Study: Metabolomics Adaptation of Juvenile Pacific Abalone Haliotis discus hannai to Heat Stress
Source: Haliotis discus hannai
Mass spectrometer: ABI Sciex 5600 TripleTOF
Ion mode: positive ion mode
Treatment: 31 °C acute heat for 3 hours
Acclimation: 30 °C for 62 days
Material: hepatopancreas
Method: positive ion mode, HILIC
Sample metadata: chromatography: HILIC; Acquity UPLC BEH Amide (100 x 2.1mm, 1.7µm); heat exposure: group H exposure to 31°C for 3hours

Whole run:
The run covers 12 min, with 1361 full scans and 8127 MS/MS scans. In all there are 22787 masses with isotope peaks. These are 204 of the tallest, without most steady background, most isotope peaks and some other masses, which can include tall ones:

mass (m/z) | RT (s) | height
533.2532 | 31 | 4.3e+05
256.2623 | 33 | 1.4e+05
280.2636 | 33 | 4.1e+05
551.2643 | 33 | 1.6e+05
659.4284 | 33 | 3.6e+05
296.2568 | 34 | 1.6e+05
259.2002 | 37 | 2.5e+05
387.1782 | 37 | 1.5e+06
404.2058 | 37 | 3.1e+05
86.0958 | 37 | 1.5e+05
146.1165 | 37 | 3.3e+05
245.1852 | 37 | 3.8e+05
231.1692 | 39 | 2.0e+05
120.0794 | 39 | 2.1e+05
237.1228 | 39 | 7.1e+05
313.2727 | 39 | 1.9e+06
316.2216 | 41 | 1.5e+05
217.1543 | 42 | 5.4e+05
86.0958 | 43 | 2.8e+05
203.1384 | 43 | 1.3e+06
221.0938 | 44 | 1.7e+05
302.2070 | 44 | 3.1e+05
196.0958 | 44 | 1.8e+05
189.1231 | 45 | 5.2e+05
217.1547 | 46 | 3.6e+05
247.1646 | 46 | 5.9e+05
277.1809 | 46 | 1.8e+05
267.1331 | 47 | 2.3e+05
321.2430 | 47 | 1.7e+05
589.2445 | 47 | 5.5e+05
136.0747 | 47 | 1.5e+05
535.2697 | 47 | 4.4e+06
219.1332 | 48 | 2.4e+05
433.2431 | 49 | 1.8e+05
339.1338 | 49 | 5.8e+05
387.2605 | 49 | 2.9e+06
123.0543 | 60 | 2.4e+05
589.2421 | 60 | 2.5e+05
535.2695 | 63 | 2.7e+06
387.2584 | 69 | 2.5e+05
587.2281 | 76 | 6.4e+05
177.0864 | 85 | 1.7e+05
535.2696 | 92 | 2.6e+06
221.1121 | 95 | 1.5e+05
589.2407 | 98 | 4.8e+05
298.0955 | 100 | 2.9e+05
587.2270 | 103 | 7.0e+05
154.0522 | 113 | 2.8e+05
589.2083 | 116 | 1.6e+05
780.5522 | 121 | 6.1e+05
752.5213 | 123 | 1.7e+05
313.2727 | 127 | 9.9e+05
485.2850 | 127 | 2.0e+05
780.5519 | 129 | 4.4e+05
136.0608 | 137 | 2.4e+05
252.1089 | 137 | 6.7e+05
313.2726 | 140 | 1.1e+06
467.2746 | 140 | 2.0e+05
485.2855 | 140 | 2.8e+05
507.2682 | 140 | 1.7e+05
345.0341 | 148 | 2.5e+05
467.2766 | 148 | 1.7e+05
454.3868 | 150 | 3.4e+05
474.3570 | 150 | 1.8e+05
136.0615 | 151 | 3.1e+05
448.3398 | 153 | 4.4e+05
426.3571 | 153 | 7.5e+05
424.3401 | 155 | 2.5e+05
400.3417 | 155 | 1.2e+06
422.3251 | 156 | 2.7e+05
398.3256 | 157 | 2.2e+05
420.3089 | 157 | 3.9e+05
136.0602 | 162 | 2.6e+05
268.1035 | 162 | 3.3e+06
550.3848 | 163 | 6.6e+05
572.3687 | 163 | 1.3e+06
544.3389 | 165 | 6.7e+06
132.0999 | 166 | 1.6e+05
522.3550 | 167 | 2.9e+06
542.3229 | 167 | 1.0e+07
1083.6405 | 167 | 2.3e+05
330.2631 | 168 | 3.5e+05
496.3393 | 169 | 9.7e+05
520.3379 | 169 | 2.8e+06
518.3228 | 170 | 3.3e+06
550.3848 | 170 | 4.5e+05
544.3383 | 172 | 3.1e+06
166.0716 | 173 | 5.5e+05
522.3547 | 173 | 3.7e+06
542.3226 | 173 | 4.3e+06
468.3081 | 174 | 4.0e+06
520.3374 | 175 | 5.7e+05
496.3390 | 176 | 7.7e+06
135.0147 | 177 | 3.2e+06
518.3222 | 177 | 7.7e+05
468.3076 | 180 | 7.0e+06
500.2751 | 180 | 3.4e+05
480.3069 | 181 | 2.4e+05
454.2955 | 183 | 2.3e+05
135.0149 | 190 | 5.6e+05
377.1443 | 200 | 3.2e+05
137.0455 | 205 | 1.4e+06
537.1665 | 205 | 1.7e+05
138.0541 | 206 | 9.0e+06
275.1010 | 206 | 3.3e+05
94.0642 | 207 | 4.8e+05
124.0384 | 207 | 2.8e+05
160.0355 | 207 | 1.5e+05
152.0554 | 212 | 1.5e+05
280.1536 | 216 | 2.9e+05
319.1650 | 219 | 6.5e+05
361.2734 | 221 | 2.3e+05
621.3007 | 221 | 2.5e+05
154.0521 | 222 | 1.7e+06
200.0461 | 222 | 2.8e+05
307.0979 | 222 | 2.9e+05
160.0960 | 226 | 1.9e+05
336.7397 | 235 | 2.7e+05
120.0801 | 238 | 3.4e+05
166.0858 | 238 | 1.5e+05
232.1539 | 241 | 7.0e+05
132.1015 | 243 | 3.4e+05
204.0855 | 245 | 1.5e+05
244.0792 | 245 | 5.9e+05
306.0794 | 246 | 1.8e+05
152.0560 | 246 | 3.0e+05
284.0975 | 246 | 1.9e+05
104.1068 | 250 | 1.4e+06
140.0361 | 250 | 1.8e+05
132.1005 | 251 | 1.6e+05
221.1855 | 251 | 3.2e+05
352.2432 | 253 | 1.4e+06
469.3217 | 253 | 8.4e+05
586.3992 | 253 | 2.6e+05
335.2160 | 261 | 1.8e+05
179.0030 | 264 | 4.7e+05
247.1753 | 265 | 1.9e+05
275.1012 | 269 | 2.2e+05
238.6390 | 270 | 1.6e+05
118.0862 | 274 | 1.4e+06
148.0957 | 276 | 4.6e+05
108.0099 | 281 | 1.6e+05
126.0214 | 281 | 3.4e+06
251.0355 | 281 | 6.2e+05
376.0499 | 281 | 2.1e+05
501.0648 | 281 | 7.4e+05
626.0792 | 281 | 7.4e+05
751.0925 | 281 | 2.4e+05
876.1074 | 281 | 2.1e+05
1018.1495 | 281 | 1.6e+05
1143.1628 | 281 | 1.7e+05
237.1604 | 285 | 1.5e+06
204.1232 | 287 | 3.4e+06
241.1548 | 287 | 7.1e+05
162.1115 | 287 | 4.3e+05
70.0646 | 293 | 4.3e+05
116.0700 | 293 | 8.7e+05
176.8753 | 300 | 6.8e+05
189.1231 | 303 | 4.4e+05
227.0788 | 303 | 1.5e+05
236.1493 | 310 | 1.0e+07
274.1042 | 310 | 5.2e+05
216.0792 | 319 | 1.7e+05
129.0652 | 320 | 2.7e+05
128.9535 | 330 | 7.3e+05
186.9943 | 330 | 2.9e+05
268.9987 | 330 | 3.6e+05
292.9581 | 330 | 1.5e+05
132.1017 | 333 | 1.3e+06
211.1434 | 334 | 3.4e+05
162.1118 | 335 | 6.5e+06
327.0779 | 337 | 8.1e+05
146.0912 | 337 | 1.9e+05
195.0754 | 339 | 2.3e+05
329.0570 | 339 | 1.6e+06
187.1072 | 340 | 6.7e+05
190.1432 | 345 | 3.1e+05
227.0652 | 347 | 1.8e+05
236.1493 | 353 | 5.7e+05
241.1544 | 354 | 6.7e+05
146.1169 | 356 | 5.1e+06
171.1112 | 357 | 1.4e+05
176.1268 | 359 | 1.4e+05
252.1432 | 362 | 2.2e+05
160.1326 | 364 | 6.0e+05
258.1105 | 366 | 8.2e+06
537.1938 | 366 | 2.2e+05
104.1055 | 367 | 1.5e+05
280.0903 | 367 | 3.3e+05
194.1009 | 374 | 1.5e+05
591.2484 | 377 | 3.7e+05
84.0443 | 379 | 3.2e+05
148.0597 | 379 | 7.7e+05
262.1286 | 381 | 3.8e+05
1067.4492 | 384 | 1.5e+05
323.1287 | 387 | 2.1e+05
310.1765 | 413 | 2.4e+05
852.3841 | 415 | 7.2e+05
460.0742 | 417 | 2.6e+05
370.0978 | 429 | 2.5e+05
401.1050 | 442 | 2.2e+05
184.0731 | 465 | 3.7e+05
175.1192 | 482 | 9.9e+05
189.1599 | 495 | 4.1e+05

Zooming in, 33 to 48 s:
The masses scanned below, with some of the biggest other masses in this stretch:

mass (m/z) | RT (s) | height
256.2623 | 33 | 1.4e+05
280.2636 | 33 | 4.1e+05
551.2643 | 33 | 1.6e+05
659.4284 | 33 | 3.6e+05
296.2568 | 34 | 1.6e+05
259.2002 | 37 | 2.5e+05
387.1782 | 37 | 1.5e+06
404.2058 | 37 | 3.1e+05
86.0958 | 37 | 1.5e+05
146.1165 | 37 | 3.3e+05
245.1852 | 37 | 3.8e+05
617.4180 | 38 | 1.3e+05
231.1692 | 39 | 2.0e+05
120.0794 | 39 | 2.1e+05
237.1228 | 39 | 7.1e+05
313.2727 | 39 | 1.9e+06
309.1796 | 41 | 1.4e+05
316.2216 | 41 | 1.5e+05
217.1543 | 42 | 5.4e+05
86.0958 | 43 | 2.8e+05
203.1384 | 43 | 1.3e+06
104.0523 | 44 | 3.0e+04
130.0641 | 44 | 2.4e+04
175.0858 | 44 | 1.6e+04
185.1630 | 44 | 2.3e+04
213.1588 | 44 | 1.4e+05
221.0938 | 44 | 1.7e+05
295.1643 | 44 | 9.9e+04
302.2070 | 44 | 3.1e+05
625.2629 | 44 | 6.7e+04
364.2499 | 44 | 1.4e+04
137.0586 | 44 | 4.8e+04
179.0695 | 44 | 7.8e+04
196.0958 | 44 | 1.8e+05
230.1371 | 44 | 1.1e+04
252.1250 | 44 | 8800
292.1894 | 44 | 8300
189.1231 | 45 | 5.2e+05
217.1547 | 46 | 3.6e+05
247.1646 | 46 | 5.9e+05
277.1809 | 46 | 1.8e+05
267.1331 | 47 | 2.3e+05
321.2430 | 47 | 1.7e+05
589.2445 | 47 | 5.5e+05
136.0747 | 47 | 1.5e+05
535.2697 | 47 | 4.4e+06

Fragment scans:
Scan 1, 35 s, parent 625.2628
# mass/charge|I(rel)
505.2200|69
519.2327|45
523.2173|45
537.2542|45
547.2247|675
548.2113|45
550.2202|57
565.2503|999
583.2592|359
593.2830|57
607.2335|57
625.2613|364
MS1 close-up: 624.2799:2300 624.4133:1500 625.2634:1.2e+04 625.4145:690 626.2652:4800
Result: Neutral losses: C2H2O to 583.2592, C2H4O2 to 565.2503, C6H6 to 547.2247. No confident formula. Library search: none.

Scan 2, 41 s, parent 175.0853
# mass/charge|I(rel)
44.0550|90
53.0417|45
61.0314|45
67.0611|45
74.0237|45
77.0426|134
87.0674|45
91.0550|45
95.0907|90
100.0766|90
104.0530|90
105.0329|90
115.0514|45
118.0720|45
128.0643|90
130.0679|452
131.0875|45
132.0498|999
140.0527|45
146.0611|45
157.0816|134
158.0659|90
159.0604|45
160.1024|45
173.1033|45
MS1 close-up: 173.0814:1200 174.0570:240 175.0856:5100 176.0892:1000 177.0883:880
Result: Best ion formula, uncertain: C10H11N2O+. The call may need more than this one scan. Some main peaks are unassigned, so the spectrum may be mixed.

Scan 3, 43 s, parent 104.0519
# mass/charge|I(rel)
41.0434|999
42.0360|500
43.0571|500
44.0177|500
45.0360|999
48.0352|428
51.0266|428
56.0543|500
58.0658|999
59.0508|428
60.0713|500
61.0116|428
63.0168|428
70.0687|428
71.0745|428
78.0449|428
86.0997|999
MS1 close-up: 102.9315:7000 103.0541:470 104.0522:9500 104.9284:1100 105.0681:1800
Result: Best ion formula, uncertain: C4H10NS+. May be an in-source fragment. Some main peaks are unassigned, so the spectrum may be mixed.

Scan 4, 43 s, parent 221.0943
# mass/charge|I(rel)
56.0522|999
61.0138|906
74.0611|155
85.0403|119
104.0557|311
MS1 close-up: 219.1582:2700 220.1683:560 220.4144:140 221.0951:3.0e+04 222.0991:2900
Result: Fragments with one fitting formula: 85.0403 C3H5N2O+, 74.0611 C3H8NO+. No confident formula. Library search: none.

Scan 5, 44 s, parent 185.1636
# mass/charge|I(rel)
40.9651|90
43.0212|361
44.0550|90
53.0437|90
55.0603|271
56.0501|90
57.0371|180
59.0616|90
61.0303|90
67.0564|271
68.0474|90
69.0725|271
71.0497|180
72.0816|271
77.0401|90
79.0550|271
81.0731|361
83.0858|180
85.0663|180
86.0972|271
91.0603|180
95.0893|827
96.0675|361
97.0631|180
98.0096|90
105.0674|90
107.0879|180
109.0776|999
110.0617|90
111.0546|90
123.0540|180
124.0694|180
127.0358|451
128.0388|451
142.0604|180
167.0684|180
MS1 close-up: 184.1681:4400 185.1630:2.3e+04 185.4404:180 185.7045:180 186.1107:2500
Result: Best ion formula, uncertain: C10H21N2O+. The call may need more than this one scan. Some main peaks are unassigned, so the spectrum may be mixed.

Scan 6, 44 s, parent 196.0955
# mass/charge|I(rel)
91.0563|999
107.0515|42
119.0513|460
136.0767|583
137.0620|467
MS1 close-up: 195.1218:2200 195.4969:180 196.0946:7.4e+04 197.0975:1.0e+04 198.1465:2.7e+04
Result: Neutral formula C10H13NO3 ([M+H]+); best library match Tyrosine methyl ester, SMILES COC(=O)C(N)Cc1ccc(O)cc1.
Fragment ions:
  91.0563 C7H7+ benzyl/tropylium
  107.0515 C7H7O+ hydroxybenzyl
  119.0513 C8H7O+ (C2H7NO2 lost)
  136.0767 C8H10NO+ tyrosine immonium
  137.0620 C8H9O2+ (C2H5NO lost)

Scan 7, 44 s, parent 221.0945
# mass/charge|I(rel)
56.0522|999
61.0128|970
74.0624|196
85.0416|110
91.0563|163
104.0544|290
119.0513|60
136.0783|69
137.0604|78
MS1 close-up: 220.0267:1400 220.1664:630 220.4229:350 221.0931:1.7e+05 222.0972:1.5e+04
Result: Best ion formula, uncertain: C8H17N2O3S+. The call may need more than this one scan. Some main peaks are unassigned, so the spectrum may be mixed.

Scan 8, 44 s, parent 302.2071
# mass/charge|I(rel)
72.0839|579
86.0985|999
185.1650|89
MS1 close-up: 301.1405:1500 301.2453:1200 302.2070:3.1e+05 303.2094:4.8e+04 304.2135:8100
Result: Tentatively Ile-Val-Ala, CCC(C)C(N)C(=O)NC(C(=O)NC(C)C(=O)O)C(C)C or a related isomer (C14H27N3O4, [M+H]+). (p = 0.51).
Fragment ions:
  86.0985 C5H12N+
  185.1650 C10H21N2O+
Ranked candidates for C14H27N3O4 [M+H]+:
  Ile-Val-Ala, CCC(C)C(N)C(=O)NC(C(=O)NC(C)C(=O)O)C(C)C, p=24%
  Val-Ile-Ala, CCC(C)C(NC(=O)C(N)C(C)C)C(=O)NC(C)C(=O)O, p=4%
  Leu-Val-Ala, CC(C)CC(N)C(=O)NC(C(=O)NC(C)C(=O)O)C(C)C, p=3%
  something else, p=69%

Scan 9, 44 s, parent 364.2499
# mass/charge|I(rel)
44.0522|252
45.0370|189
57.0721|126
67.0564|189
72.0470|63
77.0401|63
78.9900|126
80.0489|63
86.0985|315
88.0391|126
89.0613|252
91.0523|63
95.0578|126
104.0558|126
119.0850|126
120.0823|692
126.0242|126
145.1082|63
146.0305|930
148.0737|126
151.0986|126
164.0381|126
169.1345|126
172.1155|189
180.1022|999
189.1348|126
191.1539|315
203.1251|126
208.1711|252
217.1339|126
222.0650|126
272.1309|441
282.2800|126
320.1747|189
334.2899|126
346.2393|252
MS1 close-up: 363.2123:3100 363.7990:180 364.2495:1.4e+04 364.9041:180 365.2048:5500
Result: Fragments with one fitting formula: 145.1082 C5H13N4O+, 120.0823 C8H10N+, 89.0613 C4H9O2+, 88.0391 C3H6NO2+, 86.0985 C5H12N+, 77.0401 C6H5+. No confident formula. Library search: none.

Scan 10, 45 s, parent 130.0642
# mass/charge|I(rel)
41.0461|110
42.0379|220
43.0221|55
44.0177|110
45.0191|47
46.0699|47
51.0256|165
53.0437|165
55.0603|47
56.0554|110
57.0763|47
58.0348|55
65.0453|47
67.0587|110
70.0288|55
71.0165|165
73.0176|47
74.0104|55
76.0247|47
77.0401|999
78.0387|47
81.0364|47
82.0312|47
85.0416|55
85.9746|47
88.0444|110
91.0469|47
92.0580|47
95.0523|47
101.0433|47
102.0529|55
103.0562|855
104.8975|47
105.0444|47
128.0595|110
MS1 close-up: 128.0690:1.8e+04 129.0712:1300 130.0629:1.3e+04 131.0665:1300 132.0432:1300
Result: Ranked ion formulas (unconfirmed): C9H8N+, score 0.69. If C9H8N+: fragment formulas: 103.0562 C8H7+, 77.0401 C6H5+. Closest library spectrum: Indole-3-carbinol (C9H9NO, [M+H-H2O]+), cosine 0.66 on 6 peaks; too weak to name it.

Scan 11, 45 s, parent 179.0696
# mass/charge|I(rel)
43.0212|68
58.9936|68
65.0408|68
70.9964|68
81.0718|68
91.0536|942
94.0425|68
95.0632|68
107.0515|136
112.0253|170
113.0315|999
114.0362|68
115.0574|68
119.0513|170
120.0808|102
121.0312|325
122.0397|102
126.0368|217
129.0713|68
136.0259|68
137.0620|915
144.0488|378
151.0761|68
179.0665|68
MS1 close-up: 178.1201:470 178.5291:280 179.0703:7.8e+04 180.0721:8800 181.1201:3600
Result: Neutral losses: C2H2O to 137.0620, C2H4O2 to 119.0513. Fragments with one fitting formula: 81.0718 C6H9+. No confident formula. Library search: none.

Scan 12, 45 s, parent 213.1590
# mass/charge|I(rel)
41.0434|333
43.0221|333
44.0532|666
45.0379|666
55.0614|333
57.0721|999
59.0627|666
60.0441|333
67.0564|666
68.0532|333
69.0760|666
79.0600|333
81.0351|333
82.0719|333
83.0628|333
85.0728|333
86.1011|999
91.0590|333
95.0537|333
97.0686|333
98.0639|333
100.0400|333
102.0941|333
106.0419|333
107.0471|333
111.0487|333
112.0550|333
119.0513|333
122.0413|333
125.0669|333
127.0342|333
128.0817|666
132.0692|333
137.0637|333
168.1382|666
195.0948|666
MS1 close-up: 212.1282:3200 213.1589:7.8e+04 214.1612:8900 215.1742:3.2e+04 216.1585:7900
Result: Best ion formula, uncertain: C11H21N2O2+. Some main peaks are unassigned, so the spectrum may be mixed.

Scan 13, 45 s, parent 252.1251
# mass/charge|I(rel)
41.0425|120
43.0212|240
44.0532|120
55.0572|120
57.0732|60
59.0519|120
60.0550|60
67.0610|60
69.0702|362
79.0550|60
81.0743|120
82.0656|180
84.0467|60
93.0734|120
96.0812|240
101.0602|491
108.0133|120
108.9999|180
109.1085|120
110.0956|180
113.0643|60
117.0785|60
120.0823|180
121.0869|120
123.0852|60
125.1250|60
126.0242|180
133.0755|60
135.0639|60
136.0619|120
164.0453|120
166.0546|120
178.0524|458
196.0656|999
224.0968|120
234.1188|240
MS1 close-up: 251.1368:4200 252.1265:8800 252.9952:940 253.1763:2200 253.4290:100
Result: Neutral losses: H2O to 234.1188, C2H4 to 224.0968, C4H8 to 196.0656. Fragments with one fitting formula: 121.0869 C5H13O3+, 120.0823 C8H10N+, 79.0550 C6H7+, 69.0702 C5H9+. No confident formula. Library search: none.

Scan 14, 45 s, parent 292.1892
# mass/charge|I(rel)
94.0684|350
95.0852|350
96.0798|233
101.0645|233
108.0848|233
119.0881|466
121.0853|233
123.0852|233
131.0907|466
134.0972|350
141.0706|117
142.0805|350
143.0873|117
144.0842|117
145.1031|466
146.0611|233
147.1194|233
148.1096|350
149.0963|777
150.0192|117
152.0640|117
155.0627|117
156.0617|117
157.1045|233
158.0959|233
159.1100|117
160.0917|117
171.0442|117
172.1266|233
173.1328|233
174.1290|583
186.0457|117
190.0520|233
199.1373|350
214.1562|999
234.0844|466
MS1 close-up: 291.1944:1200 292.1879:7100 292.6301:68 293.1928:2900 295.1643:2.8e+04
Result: Best ion formula, uncertain: C17H26NO3+. (p = 0.59).
Fragment ions:
  95.0852 C7H11+
  119.0881 C9H11+
  121.0853 C5H13O3+
  134.0972 C9H12N+
  141.0706 C11H9+
  143.0873 C11H11+
  145.1031 C11H13+
  146.0611 C9H8NO+
  147.1194 C11H15+
  149.0963 C10H13O+
  150.0192 C7H4NO3+
  173.1328 C13H17+
  174.1290 C12H16N+

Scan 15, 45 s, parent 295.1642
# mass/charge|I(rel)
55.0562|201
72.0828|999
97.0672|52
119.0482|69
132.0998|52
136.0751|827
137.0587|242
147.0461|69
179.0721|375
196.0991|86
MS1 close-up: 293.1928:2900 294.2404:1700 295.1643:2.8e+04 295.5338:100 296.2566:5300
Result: Tentatively COC(=O)C(Cc1ccc(O)cc1)NC(=O)C(N)C(C)C or a related isomer (C15H22N2O4, [M+H]+). (p = 0.51). Class: Carboxylic acids and derivatives.
Fragment ions:
  55.0562 C4H7+
  72.0828 C4H10N+
  147.0461 C9H7O2+
  179.0721 C10H11O3+
  196.0991 C10H14NO3+ (C5H9NO lost)

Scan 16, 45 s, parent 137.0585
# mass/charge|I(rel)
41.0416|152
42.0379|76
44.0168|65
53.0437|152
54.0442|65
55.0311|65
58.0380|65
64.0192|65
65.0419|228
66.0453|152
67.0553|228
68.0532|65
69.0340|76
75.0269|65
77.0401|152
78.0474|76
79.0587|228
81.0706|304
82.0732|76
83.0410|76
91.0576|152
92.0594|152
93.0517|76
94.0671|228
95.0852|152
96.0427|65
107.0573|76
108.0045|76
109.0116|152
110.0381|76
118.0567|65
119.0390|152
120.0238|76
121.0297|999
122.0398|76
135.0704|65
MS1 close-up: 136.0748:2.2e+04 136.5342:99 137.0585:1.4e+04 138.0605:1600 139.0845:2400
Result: Best ion formula, uncertain: C8H9O2+. May be an in-source fragment.

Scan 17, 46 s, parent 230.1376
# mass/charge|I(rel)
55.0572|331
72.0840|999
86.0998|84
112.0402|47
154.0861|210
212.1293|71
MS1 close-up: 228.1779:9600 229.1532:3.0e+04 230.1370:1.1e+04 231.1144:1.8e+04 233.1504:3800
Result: Best ion formula, uncertain: C11H20NO4+. Some main peaks are unassigned, so the spectrum may be mixed.

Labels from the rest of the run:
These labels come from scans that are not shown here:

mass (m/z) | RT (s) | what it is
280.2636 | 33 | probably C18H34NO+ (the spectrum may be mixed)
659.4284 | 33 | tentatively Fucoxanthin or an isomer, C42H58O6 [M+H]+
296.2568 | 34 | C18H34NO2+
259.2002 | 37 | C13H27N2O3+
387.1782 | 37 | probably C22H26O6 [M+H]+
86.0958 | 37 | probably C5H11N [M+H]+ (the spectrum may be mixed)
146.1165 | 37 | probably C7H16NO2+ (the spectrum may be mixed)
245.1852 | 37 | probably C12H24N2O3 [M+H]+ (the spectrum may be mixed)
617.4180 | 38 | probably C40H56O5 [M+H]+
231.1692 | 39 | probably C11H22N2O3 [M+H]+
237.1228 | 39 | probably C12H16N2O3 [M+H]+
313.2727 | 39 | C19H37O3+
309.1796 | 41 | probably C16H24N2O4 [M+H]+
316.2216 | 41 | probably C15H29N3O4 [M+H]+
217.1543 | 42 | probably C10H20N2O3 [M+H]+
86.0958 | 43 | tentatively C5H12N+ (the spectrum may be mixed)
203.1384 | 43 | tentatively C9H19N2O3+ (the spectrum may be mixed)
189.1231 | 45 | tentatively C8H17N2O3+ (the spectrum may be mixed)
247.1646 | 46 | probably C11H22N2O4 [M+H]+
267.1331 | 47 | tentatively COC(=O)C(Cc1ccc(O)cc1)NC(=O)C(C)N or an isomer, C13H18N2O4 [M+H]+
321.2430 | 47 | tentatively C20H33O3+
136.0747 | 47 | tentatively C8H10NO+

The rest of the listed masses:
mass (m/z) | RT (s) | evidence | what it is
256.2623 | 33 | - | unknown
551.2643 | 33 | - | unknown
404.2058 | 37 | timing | probably [M+NH4]+ of the molecule that gives 387.1782 (C22H26O6)
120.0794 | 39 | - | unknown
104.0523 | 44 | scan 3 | tentatively C4H10NS+ (the spectrum may be mixed)
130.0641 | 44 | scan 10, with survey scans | probably an isotope peak of 128.0691
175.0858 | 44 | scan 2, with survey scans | probably an isotope peak of 173.0906, and not the ion that its scan alone suggests
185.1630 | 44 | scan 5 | tentatively C10H21N2O+ (the spectrum may be mixed)
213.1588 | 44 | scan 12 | tentatively C11H21N2O2+ (the spectrum may be mixed)
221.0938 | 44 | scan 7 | tentatively C8H17N2O3S+ (the spectrum may be mixed)
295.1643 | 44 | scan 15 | tentatively COC(=O)C(Cc1ccc(O)cc1)NC(=O)C(N)C(C)C or an isomer, C15H22N2O4 [M+H]+
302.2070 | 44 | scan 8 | tentatively Ile-Val-Ala or an isomer, C14H27N3O4 [M+H]+
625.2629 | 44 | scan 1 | unknown
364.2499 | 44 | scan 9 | unknown
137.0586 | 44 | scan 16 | tentatively C8H9O2+
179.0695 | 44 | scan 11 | unknown
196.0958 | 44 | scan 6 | putatively Tyrosine methyl ester, C10H13NO3 [M+H]+
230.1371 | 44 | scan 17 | tentatively C11H20NO4+ (the spectrum may be mixed)
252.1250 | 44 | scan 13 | unknown
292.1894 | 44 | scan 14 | tentatively C17H26NO3+
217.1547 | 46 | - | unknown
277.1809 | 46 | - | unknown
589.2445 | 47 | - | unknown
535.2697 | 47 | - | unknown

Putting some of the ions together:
- At 37 s, 2 masses probably come from one molecule, C22H26O6: 387.1782 [M+H]+ and 404.2058 [M+NH4]+.